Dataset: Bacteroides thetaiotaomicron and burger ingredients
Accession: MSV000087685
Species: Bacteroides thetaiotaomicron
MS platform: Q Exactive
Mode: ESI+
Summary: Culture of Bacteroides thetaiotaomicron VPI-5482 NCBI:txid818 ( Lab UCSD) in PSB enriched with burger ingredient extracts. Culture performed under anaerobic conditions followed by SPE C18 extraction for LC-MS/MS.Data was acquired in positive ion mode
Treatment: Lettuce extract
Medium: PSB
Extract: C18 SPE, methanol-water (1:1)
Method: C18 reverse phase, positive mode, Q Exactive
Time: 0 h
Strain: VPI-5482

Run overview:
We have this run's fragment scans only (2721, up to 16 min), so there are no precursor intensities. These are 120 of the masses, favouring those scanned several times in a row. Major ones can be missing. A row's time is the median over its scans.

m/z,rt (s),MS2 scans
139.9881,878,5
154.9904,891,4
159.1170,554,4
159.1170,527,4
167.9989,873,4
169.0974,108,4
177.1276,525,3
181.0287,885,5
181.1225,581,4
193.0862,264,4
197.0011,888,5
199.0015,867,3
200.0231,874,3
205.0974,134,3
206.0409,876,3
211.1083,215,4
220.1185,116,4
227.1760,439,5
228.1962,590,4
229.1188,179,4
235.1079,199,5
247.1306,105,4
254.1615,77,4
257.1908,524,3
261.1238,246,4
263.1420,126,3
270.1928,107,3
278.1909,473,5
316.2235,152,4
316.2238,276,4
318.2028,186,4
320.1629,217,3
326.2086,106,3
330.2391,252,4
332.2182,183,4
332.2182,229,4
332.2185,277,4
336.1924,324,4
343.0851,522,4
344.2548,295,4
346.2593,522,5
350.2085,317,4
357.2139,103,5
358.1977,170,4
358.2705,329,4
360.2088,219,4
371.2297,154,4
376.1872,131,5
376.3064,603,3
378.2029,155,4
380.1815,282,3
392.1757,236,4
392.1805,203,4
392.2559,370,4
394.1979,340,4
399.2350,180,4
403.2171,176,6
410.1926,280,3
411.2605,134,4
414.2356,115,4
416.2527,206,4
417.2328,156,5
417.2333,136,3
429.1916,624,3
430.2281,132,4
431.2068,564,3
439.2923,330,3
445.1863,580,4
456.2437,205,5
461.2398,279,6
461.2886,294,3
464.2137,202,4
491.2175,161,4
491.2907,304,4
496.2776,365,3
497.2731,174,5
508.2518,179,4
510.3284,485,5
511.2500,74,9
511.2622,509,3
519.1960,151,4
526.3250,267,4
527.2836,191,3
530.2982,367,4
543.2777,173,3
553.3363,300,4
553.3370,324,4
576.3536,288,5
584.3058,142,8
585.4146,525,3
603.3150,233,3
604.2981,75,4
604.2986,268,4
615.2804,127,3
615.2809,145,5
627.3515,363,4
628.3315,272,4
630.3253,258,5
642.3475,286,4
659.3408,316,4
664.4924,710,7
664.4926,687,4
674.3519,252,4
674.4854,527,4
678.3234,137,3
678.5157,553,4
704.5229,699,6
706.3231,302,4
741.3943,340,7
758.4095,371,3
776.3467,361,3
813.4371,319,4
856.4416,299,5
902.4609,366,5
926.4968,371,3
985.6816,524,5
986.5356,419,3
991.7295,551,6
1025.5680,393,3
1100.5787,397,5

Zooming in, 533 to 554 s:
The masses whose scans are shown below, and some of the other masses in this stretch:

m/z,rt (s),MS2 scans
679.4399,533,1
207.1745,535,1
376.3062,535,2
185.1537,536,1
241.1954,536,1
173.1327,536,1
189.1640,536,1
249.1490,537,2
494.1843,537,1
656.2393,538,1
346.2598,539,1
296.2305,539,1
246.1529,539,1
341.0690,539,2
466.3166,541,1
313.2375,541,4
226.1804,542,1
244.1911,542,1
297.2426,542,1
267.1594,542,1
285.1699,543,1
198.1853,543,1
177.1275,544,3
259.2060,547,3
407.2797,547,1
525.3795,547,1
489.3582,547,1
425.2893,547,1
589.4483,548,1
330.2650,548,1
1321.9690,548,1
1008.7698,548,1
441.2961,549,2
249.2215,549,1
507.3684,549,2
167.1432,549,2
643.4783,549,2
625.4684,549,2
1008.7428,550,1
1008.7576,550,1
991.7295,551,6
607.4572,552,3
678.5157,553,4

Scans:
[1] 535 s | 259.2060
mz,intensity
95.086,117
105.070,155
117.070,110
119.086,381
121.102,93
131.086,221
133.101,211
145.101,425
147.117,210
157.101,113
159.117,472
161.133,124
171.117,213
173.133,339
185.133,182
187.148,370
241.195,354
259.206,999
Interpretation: Ion formula C18H27O+; adduct and structure open.
Peak formulas, by exact mass: m/z 259.206 C18H27O+ precursor | m/z 241.195 C18H25+ (H2O lost) | m/z 187.148 C14H19+ (C4H8O lost) | m/z 185.133 C14H17+ (C4H10O lost) | m/z 173.133 C13H17+ (C5H10O lost) | m/z 171.117 C13H15+ (C5H12O lost) | m/z 161.133 C12H17+ (C6H10O lost) | m/z 159.117 C12H15+ | m/z 157.101 C12H13+ | m/z 147.117 C11H15+ | m/z 145.101 C11H13+ | m/z 133.101 C10H13+ | m/z 131.086 C10H11+ | m/z 121.102 C9H13+ | m/z 119.086 C9H11+ | m/z 117.070 C9H9+ | m/z 105.070 C8H9+ | m/z 95.086 C7H11+

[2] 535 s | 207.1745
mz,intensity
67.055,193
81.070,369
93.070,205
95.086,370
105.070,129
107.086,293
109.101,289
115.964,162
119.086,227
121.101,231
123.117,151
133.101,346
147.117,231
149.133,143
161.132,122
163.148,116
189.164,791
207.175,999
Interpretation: Ion formula C14H23O+; adduct and structure open.
Peak formulas, by exact mass: m/z 207.175 C14H23O+ precursor | m/z 189.164 C14H21+ (H2O lost) | m/z 163.148 C12H19+ (C2H4O lost) | m/z 161.132 C12H17+ (C2H6O lost) | m/z 149.133 C11H17+ (C3H6O lost) | m/z 147.117 C11H15+ (C3H8O lost) | m/z 133.101 C10H13+ (C4H10O lost) | m/z 123.117 C9H15+ (C5H8O lost) | m/z 121.101 C9H13+ (C5H10O lost) | m/z 119.086 C9H11+ (C5H12O lost) | m/z 109.101 C8H13+ (C6H10O lost) | m/z 107.086 C8H11+ | m/z 105.070 C8H9+ | m/z 95.086 C7H11+ | m/z 93.070 C7H9+ | m/z 81.070 C6H9+ | m/z 67.055 C5H7+

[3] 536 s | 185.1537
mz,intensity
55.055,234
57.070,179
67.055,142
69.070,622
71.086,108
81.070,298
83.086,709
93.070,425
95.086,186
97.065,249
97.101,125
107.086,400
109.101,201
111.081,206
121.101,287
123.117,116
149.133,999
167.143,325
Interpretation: Tentative: delta-Undecalactone (C11H20O2, [M+H]+), CCCCCCC1CCCC(=O)O1, or a close isomer. The spectrum does not separate it from gamma-Undecalactone (CCCCCCCC1CCC(=O)O1). Belongs to Organoheterocyclic compounds > Lactones.
Peak formulas, by exact mass: m/z 167.143 C11H19O+ (H2O lost) | m/z 149.133 C11H17+ (2 H2O lost) | m/z 123.117 C9H15+ (C2H6O2 lost) | m/z 121.101 C9H13+ | m/z 111.081 C7H11O+ (C4H10O lost) | m/z 109.101 C8H13+ (C3H8O2 lost) | m/z 107.086 C8H11+ | m/z 97.065 C6H9O+ (C5H12O lost) | m/z 95.086 C7H11+ (C4H10O2 lost) | m/z 93.070 C7H9+ | m/z 83.086 C6H11+ | m/z 81.070 C6H9+

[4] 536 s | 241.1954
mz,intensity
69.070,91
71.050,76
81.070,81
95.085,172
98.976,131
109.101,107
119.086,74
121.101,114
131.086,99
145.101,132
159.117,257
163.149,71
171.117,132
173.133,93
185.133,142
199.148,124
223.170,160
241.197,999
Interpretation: Ion formula C18H25+; adduct and structure open.
Peak formulas, by exact mass: m/z 241.197 C18H25+ precursor | m/z 199.148 C15H19+ (C3H6 lost) | m/z 185.133 C14H17+ (C4H8 lost) | m/z 173.133 C13H17+ (C5H8 lost) | m/z 171.117 C13H15+ (C5H10 lost) | m/z 163.149 C12H19+ (C6H6 lost) | m/z 159.117 C12H15+ (C6H10 lost) | m/z 145.101 C11H13+ (C7H12 lost) | m/z 131.086 C10H11+ | m/z 121.101 C9H13+ | m/z 119.086 C9H11+ | m/z 109.101 C8H13+ | m/z 95.085 C7H11+ | m/z 81.070 C6H9+ | m/z 69.070 C5H9+

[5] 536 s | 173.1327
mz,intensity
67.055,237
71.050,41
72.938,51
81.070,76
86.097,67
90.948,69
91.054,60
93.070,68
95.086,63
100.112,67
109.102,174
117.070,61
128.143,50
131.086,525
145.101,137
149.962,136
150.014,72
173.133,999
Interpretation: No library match. No formula scored well. Neutral losses: C2H4 to 145.101, C3H6 to 131.086, C4H8 to 117.070, C6H6 to 95.086. By mass alone: 131.086 C10H11+, 117.070 C9H9+, 95.086 C7H11+, 93.070 C7H9+, 91.054 C7H7+, 81.070 C6H9+, 67.055 C5H7+.

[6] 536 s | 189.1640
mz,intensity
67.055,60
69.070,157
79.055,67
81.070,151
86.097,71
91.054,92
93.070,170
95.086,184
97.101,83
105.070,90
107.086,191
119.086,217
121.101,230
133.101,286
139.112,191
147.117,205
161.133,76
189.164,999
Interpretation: Possibly a dimer of the ion at 95.086. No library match. No formula scored well. Neutral losses: C2H4 to 161.133, C3H6 to 147.117, C4H8 to 133.101, C5H8 to 121.101. By mass alone: 161.133 C12H17+, 147.117 C11H15+, 133.101 C10H13+, 121.101 C9H13+, 119.086 C9H11+, 107.086 C8H11+, 105.070 C8H9+, 97.101 C7H13+, 95.086 C7H11+, 93.070 C7H9+, 91.054 C7H7+, 81.070 C6H9+, 79.055 C6H7+, 69.070 C5H9+, 67.055 C5H7+. Often a marker: 91.054 (benzyl or tropylium); isomers are possible.

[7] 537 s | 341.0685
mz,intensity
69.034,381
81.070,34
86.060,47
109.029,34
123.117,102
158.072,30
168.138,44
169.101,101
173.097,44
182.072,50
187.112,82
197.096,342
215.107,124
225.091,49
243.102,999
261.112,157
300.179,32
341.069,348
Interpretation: Ion C15H17O7S+, likely [M+H]+ of C15H16O7S; structure open.
Ranked candidates for C15H16O7S [M+H]+: 0.27 C=C1C(=O)OC2C3C(C)=CC(=O)C3=C(C)CC(OS(=O)(=O)O)C12 | 0.03 C=C1C(=O)OC2CC(C)=C3C(=O)C=C(C)C3C(OS(=O)(=O)O)C12 (in silico) | 0.70 not listed
Peak formulas, by exact mass: m/z 341.069 C15H17O7S+ precursor | m/z 261.112 C15H17O4+ (SO3 lost) | m/z 243.102 C15H15O3+ (H2O4S lost) | m/z 215.107 C14H15O2+ | m/z 197.096 C14H13O+ | m/z 187.112 C13H15O+ | m/z 173.097 C12H13O+ | m/z 169.101 C13H13+ | m/z 69.034 C4H5O+

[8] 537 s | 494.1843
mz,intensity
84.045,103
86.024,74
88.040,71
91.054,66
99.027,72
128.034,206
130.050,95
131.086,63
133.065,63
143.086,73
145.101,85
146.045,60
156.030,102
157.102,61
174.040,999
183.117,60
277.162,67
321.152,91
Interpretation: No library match. Tentative formulas, best first: C24H32NO8S+ 0.65. Under C24H32NO8S+: assigned product ions: 321.152 C18H25O3S+, 277.162 C17H25OS+, 183.117 C14H15+, 174.040 C6H8NO5+, 157.102 C12H13+, 156.030 C6H6NO4+, 145.101 C11H13+, 143.086 C11H11+, 133.065 C9H9O+, 131.086 C10H11+, 99.027 C5H7S+, 91.054 C7H7+.

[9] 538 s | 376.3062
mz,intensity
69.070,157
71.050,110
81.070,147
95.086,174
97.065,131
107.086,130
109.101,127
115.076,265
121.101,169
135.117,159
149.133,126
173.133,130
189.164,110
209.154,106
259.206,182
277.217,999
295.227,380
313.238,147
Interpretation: Ion C20H42NO5+, likely [M+NH4]+ of C20H38O5; structure open.
Peak formulas, by exact mass: m/z 313.238 C18H33O4+ | m/z 295.227 C18H31O3+ | m/z 277.217 C18H29O2+ | m/z 259.206 C18H27O+ | m/z 189.164 C14H21+ | m/z 173.133 C13H17+ | m/z 149.133 C11H17+ | m/z 135.117 C10H15+ | m/z 121.101 C9H13+ | m/z 115.076 C6H11O2+ | m/z 109.101 C8H13+ | m/z 107.086 C8H11+ | m/z 97.065 C6H9O+ | m/z 95.086 C7H11+ | m/z 81.070 C6H9+ | m/z 71.050 C4H7O+ | m/z 69.070 C5H9+

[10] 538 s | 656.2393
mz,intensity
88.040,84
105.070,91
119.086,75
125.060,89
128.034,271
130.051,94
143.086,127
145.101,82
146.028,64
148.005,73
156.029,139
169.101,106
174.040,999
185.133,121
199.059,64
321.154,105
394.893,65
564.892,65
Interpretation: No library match. No formula scored well. By mass alone: 174.040 C6H8NO5+, 169.101 C13H13+, 156.029 C6H6NO4+, 145.101 C11H13+, 143.086 C11H11+, 130.051 C5H8NO3+, 128.034 C5H6NO3+, 125.060 C7H9O2+, 119.086 C9H11+, 105.070 C8H9+, 88.040 C3H6NO2+.

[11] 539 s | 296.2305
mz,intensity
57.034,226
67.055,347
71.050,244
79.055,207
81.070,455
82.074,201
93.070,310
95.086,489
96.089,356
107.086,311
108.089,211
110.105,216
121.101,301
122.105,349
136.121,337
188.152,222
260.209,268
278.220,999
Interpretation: Ion formula C18H31O3+; adduct and structure open. The selected precursor is its M+1 isotope peak.

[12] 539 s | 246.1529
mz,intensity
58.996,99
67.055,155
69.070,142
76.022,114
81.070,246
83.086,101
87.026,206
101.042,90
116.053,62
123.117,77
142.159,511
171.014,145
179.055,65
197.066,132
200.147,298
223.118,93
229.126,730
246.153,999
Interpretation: Tentatively 2-octyl-1,3-thiazolidine-4-carboxylic acid, CCCCCCCCC1NC(C(=O)O)CS1 (C12H23NO2S, [M+H]+). Class: Carboxylic acids and derivatives.
Ranked candidates for C12H23NO2S [M+H]+: 0.69 2-octyl-1,3-thiazolidine-4-carboxylic acid, CCCCCCCCC1NC(C(=O)O)CS1 | 0.31 not listed
Peak formulas, by exact mass: m/z 246.153 C12H24NO2S+ precursor | m/z 229.126 C12H21O2S+ (NH3 lost) | m/z 200.147 C11H22NS+ (CH2O2 lost) | m/z 142.159 C9H20N+ | m/z 123.117 C9H15+ | m/z 116.053 C5H10NS+ | m/z 101.042 C5H9S+ | m/z 87.026 C4H7S+ | m/z 83.086 C6H11+ | m/z 81.070 C6H9+ | m/z 76.022 C2H6NS+ | m/z 69.070 C5H9+ | m/z 67.055 C5H7+ | m/z 58.996 C2H3S+

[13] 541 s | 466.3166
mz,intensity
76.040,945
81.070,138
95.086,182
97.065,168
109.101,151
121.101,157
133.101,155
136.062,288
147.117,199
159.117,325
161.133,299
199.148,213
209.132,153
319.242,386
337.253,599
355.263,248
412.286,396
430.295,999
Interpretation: Tentatively glycohyocholic acid, CC(CCC(=O)NCC(=O)O)C1CCC2C3C(O)C(O)C4CC(O)CCC4(C)C3CCC12C (C26H43NO6, [M+H]+). Class: Steroids and steroid derivatives.
Ranked candidates for C26H43NO6 [M+H]+: 0.67 glycohyocholic acid, CC(CCC(=O)NCC(=O)O)C1CCC2C3C(O)C(O)C4CC(O)CCC4(C)C3CCC12C | 0.33 not listed
Peak formulas, by exact mass: m/z 430.295 C26H40NO4+ (2 H2O lost) | m/z 412.286 C26H38NO3+ (3 H2O lost) | m/z 355.263 C24H35O2+ | m/z 337.253 C24H33O+ | m/z 319.242 C24H31+ | m/z 209.132 C16H17+ | m/z 199.148 C15H19+ | m/z 161.133 C12H17+ | m/z 159.117 C12H15+ | m/z 147.117 C11H15+ | m/z 133.101 C10H13+ | m/z 121.101 C9H13+ | m/z 109.101 C8H13+ | m/z 97.065 C6H9O+ | m/z 95.086 C7H11+ | m/z 81.070 C6H9+ | m/z 76.040 C2H6NO2+

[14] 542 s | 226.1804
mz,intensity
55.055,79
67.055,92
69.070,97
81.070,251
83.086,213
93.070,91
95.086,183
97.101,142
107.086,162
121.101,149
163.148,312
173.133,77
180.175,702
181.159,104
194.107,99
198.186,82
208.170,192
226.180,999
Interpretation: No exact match. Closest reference: FA 13:1;O2 ([M+H-H2O]+ 227.1642), shifted by -0.9840 (+HN -O). Ion formula C13H24NO2+. The scaffold is a hypothesis.
Peak formulas, by exact mass: m/z 226.180 C13H24NO2+ precursor | m/z 181.159 C12H21O+ (CH3NO lost) | m/z 180.175 C12H22N+ (CH2O2 lost) | m/z 163.148 C12H19+ (CH5NO2 lost) | m/z 121.101 C9H13+ | m/z 107.086 C8H11+ | m/z 97.101 C7H13+ | m/z 95.086 C7H11+ | m/z 93.070 C7H9+ | m/z 83.086 C6H11+ | m/z 81.070 C6H9+ | m/z 69.070 C5H9+ | m/z 67.055 C5H7+ | m/z 55.055 C4H7+

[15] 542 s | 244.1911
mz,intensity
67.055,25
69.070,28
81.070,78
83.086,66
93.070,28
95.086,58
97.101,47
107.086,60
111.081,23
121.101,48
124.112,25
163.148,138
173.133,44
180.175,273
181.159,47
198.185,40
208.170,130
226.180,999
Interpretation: Ion C13H26NO3+, likely [M+H]+ of C13H25NO3; structure open. Class: Fatty Acyls.
Ranked candidates for C13H25NO3 [M+H]+: 0.21 13-amino-13-oxotridecanoic acid, NC(=O)CCCCCCCCCCCC(=O)O (in silico) | 0.79 not listed
Peak formulas, by exact mass: m/z 226.180 C13H24NO2+ (H2O lost) | m/z 208.170 C13H22NO+ (2 H2O lost) | m/z 181.159 C12H21O+ (CH5NO2 lost) | m/z 180.175 C12H22N+ (CH2O2 + H2O lost) | m/z 173.133 C13H17+ | m/z 163.148 C12H19+ | m/z 121.101 C9H13+ | m/z 107.086 C8H11+ | m/z 97.101 C7H13+ | m/z 95.086 C7H11+ | m/z 83.086 C6H11+ | m/z 81.070 C6H9+

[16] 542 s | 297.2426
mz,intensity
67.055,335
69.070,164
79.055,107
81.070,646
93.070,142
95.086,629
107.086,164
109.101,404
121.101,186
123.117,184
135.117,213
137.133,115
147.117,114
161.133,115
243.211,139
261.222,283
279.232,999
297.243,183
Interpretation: Ion formula C18H33O3+; adduct and structure open.
Peak formulas, by exact mass: m/z 297.243 C18H33O3+ precursor | m/z 279.232 C18H31O2+ (H2O lost) | m/z 261.222 C18H29O+ (2 H2O lost) | m/z 243.211 C18H27+ (3 H2O lost) | m/z 161.133 C12H17+ | m/z 147.117 C11H15+ | m/z 137.133 C10H17+ | m/z 135.117 C10H15+ | m/z 123.117 C9H15+ | m/z 121.101 C9H13+ | m/z 109.101 C8H13+ | m/z 107.086 C8H11+ | m/z 95.086 C7H11+ | m/z 93.070 C7H9+ | m/z 81.070 C6H9+ | m/z 79.055 C6H7+ | m/z 69.070 C5H9+ | m/z 67.055 C5H7+

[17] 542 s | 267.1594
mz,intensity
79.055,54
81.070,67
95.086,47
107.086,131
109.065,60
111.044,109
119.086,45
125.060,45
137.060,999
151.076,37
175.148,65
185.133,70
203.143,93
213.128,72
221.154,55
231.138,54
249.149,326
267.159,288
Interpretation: Ion formula C15H23O4+; adduct and structure open.
Peak formulas, by exact mass: m/z 267.159 C15H23O4+ precursor | m/z 249.149 C15H21O3+ (H2O lost) | m/z 231.138 C15H19O2+ (2 H2O lost) | m/z 221.154 C14H21O2+ (CH2O2 lost) | m/z 213.128 C15H17O+ (3 H2O lost) | m/z 203.143 C14H19O+ (CH2O2 + H2O lost) | m/z 185.133 C14H17+ | m/z 175.148 C13H19+ (C2H4O4 lost) | m/z 137.060 C8H9O2+ | m/z 125.060 C7H9O2+ | m/z 119.086 C9H11+ | m/z 111.044 C6H7O2+ | m/z 109.065 C7H9O+ | m/z 107.086 C8H11+ | m/z 95.086 C7H11+ | m/z 81.070 C6H9+ | m/z 79.055 C6H7+

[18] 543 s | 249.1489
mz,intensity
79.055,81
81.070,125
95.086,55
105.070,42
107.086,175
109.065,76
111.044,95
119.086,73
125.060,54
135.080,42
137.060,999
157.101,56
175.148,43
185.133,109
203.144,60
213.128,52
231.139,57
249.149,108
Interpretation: Ion formula C15H21O3+; adduct and structure open.
Peak formulas, by exact mass: m/z 249.149 C15H21O3+ precursor | m/z 231.139 C15H19O2+ (H2O lost) | m/z 213.128 C15H17O+ (2 H2O lost) | m/z 203.144 C14H19O+ (CH2O2 lost) | m/z 185.133 C14H17+ (CH2O2 + H2O lost) | m/z 175.148 C13H19+ (C2H2O3 lost) | m/z 157.101 C12H13+ (C3H8O3 lost) | m/z 137.060 C8H9O2+ | m/z 135.080 C9H11O+ | m/z 125.060 C7H9O2+ | m/z 119.086 C9H11+ | m/z 111.044 C6H7O2+ | m/z 109.065 C7H9O+ | m/z 107.086 C8H11+ | m/z 105.070 C8H9+ | m/z 95.086 C7H11+ | m/z 81.070 C6H9+ | m/z 79.055 C6H7+

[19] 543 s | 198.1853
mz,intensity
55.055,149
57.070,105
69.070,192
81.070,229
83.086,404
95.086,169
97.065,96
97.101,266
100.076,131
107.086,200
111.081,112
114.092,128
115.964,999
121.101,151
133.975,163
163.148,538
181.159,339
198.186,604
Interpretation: Tentative composition C12H24NO+.
Peak formulas, by exact mass: m/z 198.186 C12H24NO+ precursor | m/z 181.159 C12H21O+ (NH3 lost) | m/z 163.148 C12H19+ (H2O + NH3 lost) | m/z 121.101 C9H13+ | m/z 114.092 C6H12NO+ (C6H12 lost) | m/z 111.081 C7H11O+ (C5H13N lost) | m/z 107.086 C8H11+ | m/z 100.076 C5H10NO+ (C7H14 lost) | m/z 97.101 C7H13+ | m/z 97.065 C6H9O+ | m/z 95.086 C7H11+ | m/z 83.086 C6H11+ | m/z 81.070 C6H9+ | m/z 69.070 C5H9+ | m/z 57.070 C4H9+ | m/z 55.055 C4H7+

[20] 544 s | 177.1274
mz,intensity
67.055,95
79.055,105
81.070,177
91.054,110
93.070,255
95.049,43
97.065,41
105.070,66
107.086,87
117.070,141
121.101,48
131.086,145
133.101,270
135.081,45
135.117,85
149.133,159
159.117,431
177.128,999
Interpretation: Ion formula C12H17O+; adduct and structure open.
Peak formulas, by exact mass: m/z 177.128 C12H17O+ precursor | m/z 159.117 C12H15+ (H2O lost) | m/z 149.133 C11H17+ (CO lost) | m/z 135.117 C10H15+ (C2H2O lost) | m/z 135.081 C9H11O+ (C3H6 lost) | m/z 133.101 C10H13+ (C2H4O lost) | m/z 131.086 C10H11+ (C2H6O lost) | m/z 121.101 C9H13+ (C3H4O lost) | m/z 117.070 C9H9+ (C3H8O lost) | m/z 107.086 C8H11+ (C4H6O lost) | m/z 105.070 C8H9+ (C4H8O lost) | m/z 97.065 C6H9O+ (C6H8 lost) | m/z 95.049 C6H7O+ (C6H10 lost) | m/z 93.070 C7H9+ (C5H8O lost) | m/z 91.054 C7H7+ (C5H10O lost) | m/z 81.070 C6H9+ (C6H8O lost) | m/z 79.055 C6H7+ (C6H10O lost) | m/z 67.055 C5H7+

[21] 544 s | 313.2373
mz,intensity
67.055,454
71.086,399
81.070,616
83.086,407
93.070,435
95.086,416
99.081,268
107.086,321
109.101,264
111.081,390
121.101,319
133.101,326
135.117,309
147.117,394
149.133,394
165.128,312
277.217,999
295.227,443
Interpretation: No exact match. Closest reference: FA 18:2;O3 ([M+H-H2O]+ 311.2217), shifted by +2.0157 (+H2). Ion formula C18H33O4+. Suggests two more hydrogens (a reduced form). The link is tentative.
Peak formulas, by exact mass: m/z 295.227 C18H31O3+ (H2O lost) | m/z 277.217 C18H29O2+ (2 H2O lost) | m/z 165.128 C11H17O+ | m/z 149.133 C11H17+ | m/z 147.117 C11H15+ | m/z 135.117 C10H15+ | m/z 133.101 C10H13+ | m/z 121.101 C9H13+ | m/z 111.081 C7H11O+ | m/z 109.101 C8H13+ | m/z 107.086 C8H11+ | m/z 99.081 C6H11O+ | m/z 95.086 C7H11+ | m/z 93.070 C7H9+ | m/z 83.086 C6H11+ | m/z 81.070 C6H9+ | m/z 71.086 C5H11+ | m/z 67.055 C5H7+

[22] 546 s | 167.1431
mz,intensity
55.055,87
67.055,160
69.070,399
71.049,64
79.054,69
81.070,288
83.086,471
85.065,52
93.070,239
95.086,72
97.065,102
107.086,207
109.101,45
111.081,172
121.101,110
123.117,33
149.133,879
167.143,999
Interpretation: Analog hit: 12-Hydroxy lauric acid | O=C(O)CCCCCCCCCCCO | [M+H-2H2O]+ | delta -14.0157 | -CH2. Ion formula C11H19O+.
Peak formulas, by exact mass: m/z 167.143 C11H19O+ precursor | m/z 149.133 C11H17+ (H2O lost) | m/z 123.117 C9H15+ (C2H4O lost) | m/z 121.101 C9H13+ (C2H6O lost) | m/z 111.081 C7H11O+ (C4H8 lost) | m/z 109.101 C8H13+ (C3H6O lost) | m/z 107.086 C8H11+ (C3H8O lost) | m/z 97.065 C6H9O+ (C5H10 lost) | m/z 95.086 C7H11+ (C4H8O lost) | m/z 93.070 C7H9+ (C4H10O lost) | m/z 85.065 C5H9O+ (C6H10 lost) | m/z 83.086 C6H11+ (C5H8O lost) | m/z 81.070 C6H9+ (C5H10O lost) | m/z 79.054 C6H7+ (C5H12O lost) | m/z 71.049 C4H7O+ (C7H12 lost) | m/z 69.070 C5H9+ (C6H10O lost) | m/z 67.055 C5H7+ | m/z 55.055 C4H7+

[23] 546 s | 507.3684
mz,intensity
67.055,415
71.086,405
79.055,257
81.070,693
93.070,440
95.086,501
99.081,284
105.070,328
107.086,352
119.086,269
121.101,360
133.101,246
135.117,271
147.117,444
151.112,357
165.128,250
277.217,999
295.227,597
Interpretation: Ion formula C30H51O6+; adduct and structure open.
Peak formulas, by exact mass: m/z 295.227 C18H31O3+ | m/z 277.217 C18H29O2+ | m/z 165.128 C11H17O+ | m/z 151.112 C10H15O+ | m/z 147.117 C11H15+ | m/z 135.117 C10H15+ | m/z 133.101 C10H13+ | m/z 121.101 C9H13+ | m/z 119.086 C9H11+ | m/z 107.086 C8H11+ | m/z 105.070 C8H9+ | m/z 99.081 C6H11O+ | m/z 95.086 C7H11+ | m/z 93.070 C7H9+ | m/z 81.070 C6H9+ | m/z 79.055 C6H7+ | m/z 71.086 C5H11+ | m/z 67.055 C5H7+

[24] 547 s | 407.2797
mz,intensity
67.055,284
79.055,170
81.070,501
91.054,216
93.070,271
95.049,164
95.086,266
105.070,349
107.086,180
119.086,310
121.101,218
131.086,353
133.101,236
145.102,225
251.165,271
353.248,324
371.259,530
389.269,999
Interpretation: Ion C24H39O5+, likely [M+H]+ of C24H38O5; structure open. Class: Steroids and steroid derivatives.
Ranked candidates for C24H38O5 [M+H]+: 0.05 CC(CCC(=O)O)C1CCC2C3C(=O)C(O)C4CC(O)CCC4(C)C3CCC12C | 0.04 3alpha,12beta-Dihydroxy-11-oxo-5beta-cholan-24-oic Acid, CC(CCC(=O)O)C1CCC2C3CCC4CC(O)CCC4(C)C3C(=O)C(O)C12C | 0.03 CC(CCC(=O)O)C1CCC2C3C(=O)CC4CC(O)CCC4(C)C3C(O)CC12C | 0.03 CC12CCC(O)CC1C(=O)CC1C2CCC2(C)C(C(CO)CCC(=O)O)CCC12 (in silico) | 0.85 not listed
Peak formulas, by exact mass: m/z 389.269 C24H37O4+ (H2O lost) | m/z 371.259 C24H35O3+ (2 H2O lost) | m/z 353.248 C24H33O2+ (3 H2O lost) | m/z 251.165 C15H23O3+ | m/z 145.102 C11H13+ | m/z 133.101 C10H13+ | m/z 131.086 C10H11+ | m/z 121.101 C9H13+ | m/z 119.086 C9H11+ | m/z 107.086 C8H11+ | m/z 105.070 C8H9+ | m/z 95.086 C7H11+ | m/z 95.049 C6H7O+ | m/z 93.070 C7H9+ | m/z 91.054 C7H7+ | m/z 81.070 C6H9+ | m/z 79.055 C6H7+ | m/z 67.055 C5H7+

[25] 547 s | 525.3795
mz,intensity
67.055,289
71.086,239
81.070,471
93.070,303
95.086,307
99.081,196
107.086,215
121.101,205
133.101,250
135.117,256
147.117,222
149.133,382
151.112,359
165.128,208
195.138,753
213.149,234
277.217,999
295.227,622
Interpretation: Ion formula C30H53O7+; adduct and structure open. Another ion of the same compound would help confirm this.
Peak formulas, by exact mass: m/z 295.227 C18H31O3+ | m/z 277.217 C18H29O2+ | m/z 213.149 C12H21O3+ | m/z 195.138 C12H19O2+ | m/z 165.128 C11H17O+ | m/z 151.112 C10H15O+ | m/z 149.133 C11H17+ | m/z 147.117 C11H15+ | m/z 135.117 C10H15+ | m/z 133.101 C10H13+ | m/z 121.101 C9H13+ | m/z 107.086 C8H11+ | m/z 99.081 C6H11O+ | m/z 95.086 C7H11+ | m/z 93.070 C7H9+ | m/z 81.070 C6H9+ | m/z 71.086 C5H11+ | m/z 67.055 C5H7+

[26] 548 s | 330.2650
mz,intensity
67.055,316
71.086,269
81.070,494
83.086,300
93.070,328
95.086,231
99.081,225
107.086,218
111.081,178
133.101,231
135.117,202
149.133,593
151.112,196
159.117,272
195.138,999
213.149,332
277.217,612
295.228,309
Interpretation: Ion C18H36NO4+, likely [M+NH4]+ of C18H32O4; structure open.
Peak formulas, by exact mass: m/z 295.228 C18H31O3+ (H2O + NH3 lost) | m/z 277.217 C18H29O2+ (2 H2O + NH3 lost) | m/z 213.149 C12H21O3+ | m/z 159.117 C12H15+ | m/z 151.112 C10H15O+ | m/z 149.133 C11H17+ | m/z 135.117 C10H15+ | m/z 133.101 C10H13+ | m/z 111.081 C7H11O+ | m/z 107.086 C8H11+ | m/z 99.081 C6H11O+ | m/z 95.086 C7H11+ | m/z 93.070 C7H9+ | m/z 83.086 C6H11+ | m/z 81.070 C6H9+ | m/z 71.086 C5H11+ | m/z 67.055 C5H7+

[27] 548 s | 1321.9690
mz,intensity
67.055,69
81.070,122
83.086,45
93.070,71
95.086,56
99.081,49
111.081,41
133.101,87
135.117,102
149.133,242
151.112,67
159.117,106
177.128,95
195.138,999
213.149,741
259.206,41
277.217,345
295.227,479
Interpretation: Tentative composition C72H137O20+. Another ion of the same compound would help confirm this.
Peak formulas, by exact mass: m/z 295.227 C18H31O3+ | m/z 277.217 C18H29O2+ | m/z 259.206 C18H27O+ | m/z 213.149 C12H21O3+ | m/z 195.138 C12H19O2+ | m/z 177.128 C12H17O+ | m/z 159.117 C12H15+ | m/z 151.112 C10H15O+ | m/z 149.133 C11H17+ | m/z 135.117 C10H15+ | m/z 133.101 C10H13+ | m/z 111.081 C7H11O+ | m/z 99.081 C6H11O+ | m/z 95.086 C7H11+ | m/z 93.070 C7H9+ | m/z 83.086 C6H11+ | m/z 81.070 C6H9+ | m/z 67.055 C5H7+

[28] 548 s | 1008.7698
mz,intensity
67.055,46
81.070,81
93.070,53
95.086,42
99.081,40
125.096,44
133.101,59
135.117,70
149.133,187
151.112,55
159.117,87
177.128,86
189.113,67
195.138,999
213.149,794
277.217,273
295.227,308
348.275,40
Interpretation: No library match. No formula scored well. By mass alone: 159.117 C12H15+, 151.112 C10H15O+, 149.133 C11H17+, 135.117 C10H15+, 133.101 C10H13+, 93.070 C7H9+, 81.070 C6H9+.

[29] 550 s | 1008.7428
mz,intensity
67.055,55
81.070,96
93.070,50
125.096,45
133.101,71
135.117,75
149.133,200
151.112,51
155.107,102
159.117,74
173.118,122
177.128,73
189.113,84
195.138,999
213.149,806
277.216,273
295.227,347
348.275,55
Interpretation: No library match. No formula scored well. By mass alone: 173.118 C9H17O3+, 159.117 C12H15+, 155.107 C9H15O2+, 151.112 C10H15O+, 149.133 C11H17+, 135.117 C10H15+, 133.101 C10H13+, 93.070 C7H9+, 81.070 C6H9+, 67.055 C5H7+.

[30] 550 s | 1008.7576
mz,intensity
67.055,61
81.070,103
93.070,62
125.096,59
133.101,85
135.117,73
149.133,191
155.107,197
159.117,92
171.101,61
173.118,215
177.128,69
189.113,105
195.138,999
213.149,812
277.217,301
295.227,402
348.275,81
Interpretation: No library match. No formula scored well. By mass alone: 173.118 C9H17O3+, 159.117 C12H15+, 155.107 C9H15O2+, 149.133 C11H17+, 135.117 C10H15+, 133.101 C10H13+, 125.096 C8H13O+, 93.070 C7H9+, 81.070 C6H9+, 67.055 C5H7+.

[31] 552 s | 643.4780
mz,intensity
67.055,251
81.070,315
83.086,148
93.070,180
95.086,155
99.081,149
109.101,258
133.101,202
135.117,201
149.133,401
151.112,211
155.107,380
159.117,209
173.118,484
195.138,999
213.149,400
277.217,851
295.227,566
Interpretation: Tentative composition C36H67O9+. Another ion of the same compound would help confirm this.
Peak formulas, by exact mass: m/z 295.227 C18H31O3+ | m/z 277.217 C18H29O2+ | m/z 213.149 C12H21O3+ | m/z 195.138 C12H19O2+ | m/z 173.118 C9H17O3+ | m/z 159.117 C12H15+ | m/z 155.107 C9H15O2+ | m/z 151.112 C10H15O+ | m/z 149.133 C11H17+ | m/z 135.117 C10H15+ | m/z 133.101 C10H13+ | m/z 109.101 C8H13+ | m/z 99.081 C6H11O+ | m/z 95.086 C7H11+ | m/z 93.070 C7H9+ | m/z 83.086 C6H11+ | m/z 81.070 C6H9+ | m/z 67.055 C5H7+

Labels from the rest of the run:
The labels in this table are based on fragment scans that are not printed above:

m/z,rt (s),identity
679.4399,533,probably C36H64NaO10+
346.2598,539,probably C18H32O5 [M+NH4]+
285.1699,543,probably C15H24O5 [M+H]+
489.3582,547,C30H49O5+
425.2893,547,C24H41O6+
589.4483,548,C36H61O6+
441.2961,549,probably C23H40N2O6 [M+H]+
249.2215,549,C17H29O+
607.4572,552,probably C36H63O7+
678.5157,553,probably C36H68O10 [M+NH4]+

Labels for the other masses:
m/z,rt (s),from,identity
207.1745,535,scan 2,C14H23O+
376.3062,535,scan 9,probably C20H38O5 [M+NH4]+
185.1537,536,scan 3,"tentatively delta-Undecalactone or an isomer, C11H20O2 [M+H]+"
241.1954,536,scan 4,C18H25+
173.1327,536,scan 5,unknown
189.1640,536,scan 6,unknown
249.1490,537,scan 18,C15H21O3+
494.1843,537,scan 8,unknown
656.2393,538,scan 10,unknown
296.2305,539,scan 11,perhaps an isotope peak of C18H31O3+
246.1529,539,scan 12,"tentatively 2-octyl-1,3-thiazolidine-4-carboxylic acid, C12H23NO2S [M+H]+"
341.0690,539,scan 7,probably C15H16O7S [M+H]+
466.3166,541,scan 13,"tentatively glycohyocholic acid, C26H43NO6 [M+H]+"
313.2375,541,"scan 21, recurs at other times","C18H33O4+ (perhaps background, or a peak's tail)"
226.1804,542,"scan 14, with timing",probably [M+H-H2O]+ of the molecule that gives 244.1911 (C13H25NO3)
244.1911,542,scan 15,probably C13H25NO3 [M+H]+
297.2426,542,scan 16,C18H33O3+
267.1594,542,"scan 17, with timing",probably [M+H-H2O]+ of the molecule that gives 285.1699 (C15H24O5)
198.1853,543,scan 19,tentatively C12H24NO+
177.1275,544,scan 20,C12H17O+
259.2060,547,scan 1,C18H27O+
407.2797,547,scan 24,probably C24H38O5 [M+H]+
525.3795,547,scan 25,probably C30H53O7+
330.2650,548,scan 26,probably C18H32O4 [M+NH4]+
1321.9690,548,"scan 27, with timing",probably [2M+H]+ of the molecule that gives 678.5157 (C36H68O10)
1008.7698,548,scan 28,unknown
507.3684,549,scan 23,C30H51O6+
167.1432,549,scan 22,C11H19O+
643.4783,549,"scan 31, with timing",probably [M+H-H2O]+ of the molecule that gives 678.5157 (C36H68O10)
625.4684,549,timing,probably [M+H-2H2O]+ of the molecule that gives 678.5157 (C36H68O10)
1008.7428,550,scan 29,unknown
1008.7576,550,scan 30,unknown
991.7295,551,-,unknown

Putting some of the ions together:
- At 542 s, 2 masses probably come from one molecule, C13H25NO3: 244.1911 [M+H]+ and 226.1804 [M+H-H2O]+.
- At 543 s, 2 masses probably come from one molecule, C15H24O5: 285.1699 [M+H]+ and 267.1594 [M+H-H2O]+.
- At 553 s, 4 masses probably come from one molecule, C36H68O10: 678.5157 [M+NH4]+, 643.4783 [M+H-H2O]+, 625.4684 [M+H-2H2O]+ and 1321.9690 [2M+H]+.